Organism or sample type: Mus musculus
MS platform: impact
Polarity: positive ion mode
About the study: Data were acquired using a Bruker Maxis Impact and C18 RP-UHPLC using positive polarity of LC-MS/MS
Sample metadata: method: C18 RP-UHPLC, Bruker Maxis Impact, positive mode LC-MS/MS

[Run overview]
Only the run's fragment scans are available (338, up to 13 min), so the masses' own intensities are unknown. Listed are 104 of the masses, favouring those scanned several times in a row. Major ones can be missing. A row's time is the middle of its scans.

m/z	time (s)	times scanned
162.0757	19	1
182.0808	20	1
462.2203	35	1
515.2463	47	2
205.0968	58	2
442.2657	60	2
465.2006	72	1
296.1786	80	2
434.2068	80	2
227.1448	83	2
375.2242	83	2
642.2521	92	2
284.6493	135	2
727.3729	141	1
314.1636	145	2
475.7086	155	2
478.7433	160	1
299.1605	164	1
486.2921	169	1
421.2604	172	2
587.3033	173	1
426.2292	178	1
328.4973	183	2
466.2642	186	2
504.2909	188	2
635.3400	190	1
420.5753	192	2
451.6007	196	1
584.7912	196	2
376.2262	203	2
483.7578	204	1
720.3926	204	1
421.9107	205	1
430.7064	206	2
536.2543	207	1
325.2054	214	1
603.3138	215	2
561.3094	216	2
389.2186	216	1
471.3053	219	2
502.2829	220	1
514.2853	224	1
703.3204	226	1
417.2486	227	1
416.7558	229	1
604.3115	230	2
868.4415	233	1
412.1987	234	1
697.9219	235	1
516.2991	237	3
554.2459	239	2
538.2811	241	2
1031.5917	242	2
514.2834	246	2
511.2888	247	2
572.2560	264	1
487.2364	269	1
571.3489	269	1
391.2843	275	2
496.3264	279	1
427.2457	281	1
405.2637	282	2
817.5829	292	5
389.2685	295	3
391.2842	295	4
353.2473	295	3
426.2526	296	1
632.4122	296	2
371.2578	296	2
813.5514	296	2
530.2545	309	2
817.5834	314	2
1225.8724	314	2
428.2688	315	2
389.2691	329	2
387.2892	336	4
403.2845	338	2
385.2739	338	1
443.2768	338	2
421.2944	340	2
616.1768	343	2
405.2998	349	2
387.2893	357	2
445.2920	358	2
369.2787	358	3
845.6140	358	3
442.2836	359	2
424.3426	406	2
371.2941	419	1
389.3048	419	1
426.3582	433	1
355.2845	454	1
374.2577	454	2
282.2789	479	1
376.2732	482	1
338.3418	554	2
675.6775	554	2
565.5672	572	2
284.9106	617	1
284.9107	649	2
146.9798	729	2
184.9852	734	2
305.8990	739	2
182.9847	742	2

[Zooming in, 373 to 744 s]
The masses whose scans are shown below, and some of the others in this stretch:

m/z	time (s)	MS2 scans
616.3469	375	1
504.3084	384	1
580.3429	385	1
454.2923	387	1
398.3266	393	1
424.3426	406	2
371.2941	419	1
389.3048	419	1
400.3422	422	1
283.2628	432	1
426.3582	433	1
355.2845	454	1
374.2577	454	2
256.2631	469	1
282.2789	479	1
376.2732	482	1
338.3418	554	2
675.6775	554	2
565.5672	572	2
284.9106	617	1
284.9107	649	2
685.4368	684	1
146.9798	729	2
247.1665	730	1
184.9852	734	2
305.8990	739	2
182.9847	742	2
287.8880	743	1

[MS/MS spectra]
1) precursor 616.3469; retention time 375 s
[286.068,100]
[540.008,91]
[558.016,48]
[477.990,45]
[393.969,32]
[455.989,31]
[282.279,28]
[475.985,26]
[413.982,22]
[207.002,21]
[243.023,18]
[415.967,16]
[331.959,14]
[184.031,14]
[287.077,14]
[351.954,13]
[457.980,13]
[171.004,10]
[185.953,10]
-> The ion is C27H55NO12P+. This scan alone may not settle the call. Some main peaks are unassigned, so the spectrum may be mixed.

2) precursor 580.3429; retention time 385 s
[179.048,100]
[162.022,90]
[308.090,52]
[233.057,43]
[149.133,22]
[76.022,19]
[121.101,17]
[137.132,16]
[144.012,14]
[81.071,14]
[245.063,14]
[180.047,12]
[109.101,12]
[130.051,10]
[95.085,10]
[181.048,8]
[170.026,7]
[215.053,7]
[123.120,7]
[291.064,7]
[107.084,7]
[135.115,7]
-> Tentatively CC(C)=CCCC(C)=CCCC(C)=CCCC(C)=CCSCC(NC(=O)CCC(N)C(=O)O)C(=O)NCC(=O)O or a related isomer (C30H49N3O6S, [M+H]+). Likely class: Carboxylic acids and derivatives.
Peak formulas, by exact mass: 245.063: C14H13O2S+; 180.047: C9H10NOS+; 170.026: C7H8NO2S+; 162.022: C5H8NO3S+; 149.133: C11H17+; 144.012: C5H6NO2S+; 137.132: C10H17+; 130.051: C5H8NO3+; 121.101: C9H13+; 109.101: C8H13+; 107.084: C8H11+; 95.085: C7H11+; 76.022: C2H6NS+

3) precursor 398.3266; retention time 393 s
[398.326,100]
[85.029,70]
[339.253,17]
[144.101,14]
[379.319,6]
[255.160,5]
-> Fragments are those of a acylcarnitine. Mass fits CAR 16:1, C23H43NO4, as [M+H]+.
Peak formulas, by exact mass: 398.326: C23H44NO4+ precursor; 339.253: C20H35O4+; 144.101: C7H14NO2+; 85.029: C4H5O2+

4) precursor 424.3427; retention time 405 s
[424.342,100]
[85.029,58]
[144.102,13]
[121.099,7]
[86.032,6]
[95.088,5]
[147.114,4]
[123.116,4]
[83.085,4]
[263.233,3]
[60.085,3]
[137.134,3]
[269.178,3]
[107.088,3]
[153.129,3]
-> The ion is C25H46NO4+. Likely class: Fatty Acyls. This scan alone may not settle the call.
Peak formulas, by exact mass: 424.342: C25H46NO4+ precursor; 144.102: C7H14NO2+; 123.116: C9H15+; 85.029: C4H5O2+; 83.085: C6H11+

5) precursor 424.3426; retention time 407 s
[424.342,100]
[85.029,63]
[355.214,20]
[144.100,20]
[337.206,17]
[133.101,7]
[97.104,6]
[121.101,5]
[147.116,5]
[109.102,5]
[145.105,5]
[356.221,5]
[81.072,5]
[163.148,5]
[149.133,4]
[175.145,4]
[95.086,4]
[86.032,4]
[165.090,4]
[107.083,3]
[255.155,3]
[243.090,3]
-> The ion is C25H46NO4+. Likely class: Fatty Acyls.
Peak formulas, by exact mass: 424.342: C25H46NO4+ precursor; 165.090: C10H13O2+; 163.148: C12H19+; 149.133: C11H17+; 147.116: C11H15+; 133.101: C10H13+; 121.101: C9H13+; 95.086: C7H11+; 85.029: C4H5O2+

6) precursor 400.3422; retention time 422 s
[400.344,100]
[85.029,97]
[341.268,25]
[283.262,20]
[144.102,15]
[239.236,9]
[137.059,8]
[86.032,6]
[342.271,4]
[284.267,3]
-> Level 3: CAR 16:0 | C23H45NO4 | [M+H]+.
Peak formulas, by exact mass: 400.344: C23H46NO4+ precursor; 341.268: C20H37O4+; 283.262: C18H35O2+; 239.236: C16H31O+; 144.102: C7H14NO2+; 137.059: C8H9O2+

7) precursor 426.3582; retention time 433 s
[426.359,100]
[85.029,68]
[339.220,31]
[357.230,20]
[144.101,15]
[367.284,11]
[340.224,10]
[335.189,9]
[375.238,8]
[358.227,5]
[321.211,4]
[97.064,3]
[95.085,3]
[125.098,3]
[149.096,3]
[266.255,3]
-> Lipid: CAR 18:1 (C25H47NO4, [M+H]+).
Peak formulas, by exact mass: 426.359: C25H48NO4+ precursor; 367.284: C22H39O4+; 149.096: C10H13O+; 144.101: C7H14NO2+; 97.064: C6H9O+; 95.085: C7H11+

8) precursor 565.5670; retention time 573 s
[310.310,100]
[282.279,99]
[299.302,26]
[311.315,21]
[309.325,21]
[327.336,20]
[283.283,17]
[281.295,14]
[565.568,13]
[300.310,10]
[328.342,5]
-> [M+H]+ of C36H72N2O2; probably N-[2-(hexadecanoylamino)ethyl]octadecanamide, CCCCCCCCCCCCCCCCCC(=O)NCCNC(=O)CCCCCCCCCCCCCCC or a near isomer. Likely class: Fatty Acyls.
Peak formulas, by exact mass: 565.568: C36H73N2O2+ precursor; 327.336: C20H43N2O+; 310.310: C20H40NO+; 309.325: C20H41N2+; 282.279: C18H36NO+; 281.295: C18H37N2+

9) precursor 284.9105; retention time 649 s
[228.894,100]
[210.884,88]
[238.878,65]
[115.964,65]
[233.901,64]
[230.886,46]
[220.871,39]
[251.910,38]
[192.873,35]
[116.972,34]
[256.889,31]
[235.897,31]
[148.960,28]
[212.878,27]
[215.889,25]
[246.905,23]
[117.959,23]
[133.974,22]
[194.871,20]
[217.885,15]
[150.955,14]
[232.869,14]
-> Reads as inorganic or metal-containing ion.

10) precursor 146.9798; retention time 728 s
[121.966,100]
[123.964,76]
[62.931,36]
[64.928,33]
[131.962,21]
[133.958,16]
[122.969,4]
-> Reads as inorganic or metal-containing ion.

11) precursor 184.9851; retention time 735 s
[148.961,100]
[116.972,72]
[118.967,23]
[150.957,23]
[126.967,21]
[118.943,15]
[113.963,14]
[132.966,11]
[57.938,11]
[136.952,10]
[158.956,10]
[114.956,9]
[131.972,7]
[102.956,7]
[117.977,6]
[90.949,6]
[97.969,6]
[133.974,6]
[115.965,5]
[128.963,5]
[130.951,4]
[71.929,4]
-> Reads as inorganic or metal-containing ion.

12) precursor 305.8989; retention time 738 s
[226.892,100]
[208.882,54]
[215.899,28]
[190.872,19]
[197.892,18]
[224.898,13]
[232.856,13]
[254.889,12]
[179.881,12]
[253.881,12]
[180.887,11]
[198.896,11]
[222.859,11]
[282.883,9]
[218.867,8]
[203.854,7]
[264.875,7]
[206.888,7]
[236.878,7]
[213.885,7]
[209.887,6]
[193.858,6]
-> Reads as inorganic or metal-containing ion.

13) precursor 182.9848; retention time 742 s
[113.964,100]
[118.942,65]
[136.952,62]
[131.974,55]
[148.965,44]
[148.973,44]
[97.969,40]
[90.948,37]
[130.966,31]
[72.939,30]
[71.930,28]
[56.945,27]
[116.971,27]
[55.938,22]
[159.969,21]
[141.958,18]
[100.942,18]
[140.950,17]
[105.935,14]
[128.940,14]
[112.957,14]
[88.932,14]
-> Reads as inorganic or metal-containing ion.

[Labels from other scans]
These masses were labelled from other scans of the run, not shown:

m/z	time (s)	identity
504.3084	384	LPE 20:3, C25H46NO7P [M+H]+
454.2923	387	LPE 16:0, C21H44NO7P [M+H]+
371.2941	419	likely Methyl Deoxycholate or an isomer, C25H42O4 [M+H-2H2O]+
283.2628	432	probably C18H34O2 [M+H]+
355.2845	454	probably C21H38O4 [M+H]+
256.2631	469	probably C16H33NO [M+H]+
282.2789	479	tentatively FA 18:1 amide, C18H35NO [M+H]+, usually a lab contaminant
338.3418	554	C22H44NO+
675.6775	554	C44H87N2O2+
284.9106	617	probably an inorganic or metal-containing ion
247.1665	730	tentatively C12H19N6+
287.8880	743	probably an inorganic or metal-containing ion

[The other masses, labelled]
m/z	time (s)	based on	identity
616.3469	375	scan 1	probably C27H55NO12P+ (the spectrum may be mixed)
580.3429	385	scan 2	tentatively CC(C)=CCCC(C)=CCCC(C)=CCCC(C)=CCSCC(NC(=O)CCC(N)C(=O)O)C(=O)NCC(=O)O or an isomer, C30H49N3O6S [M+H]+
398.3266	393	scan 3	CAR 16:1, C23H43NO4 [M+H]+
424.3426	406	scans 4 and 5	probably C25H46NO4+
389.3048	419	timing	probably [M+H-H2O]+ of the molecule that gives 371.2941 (likely Methyl Deoxycholate or an isomer)
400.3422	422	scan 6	CAR 16:0, C23H45NO4 [M+H]+
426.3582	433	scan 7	CAR 18:1, C25H47NO4 [M+H]+
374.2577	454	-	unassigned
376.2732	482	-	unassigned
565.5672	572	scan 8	likely N-[2-(hexadecanoylamino)ethyl]octadecanamide or an isomer, C36H72N2O2 [M+H]+, usually a lab contaminant
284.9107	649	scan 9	probably an inorganic or metal-containing ion
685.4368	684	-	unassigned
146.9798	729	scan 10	probably an inorganic or metal-containing ion
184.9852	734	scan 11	probably an inorganic or metal-containing ion
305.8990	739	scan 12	probably an inorganic or metal-containing ion
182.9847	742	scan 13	probably an inorganic or metal-containing ion

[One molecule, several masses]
- At 419 s, 2 masses probably come from one molecule, likely Methyl Deoxycholate or an isomer (C25H42O4): 371.2941 [M+H-2H2O]+ and 389.3048 [M+H-H2O]+.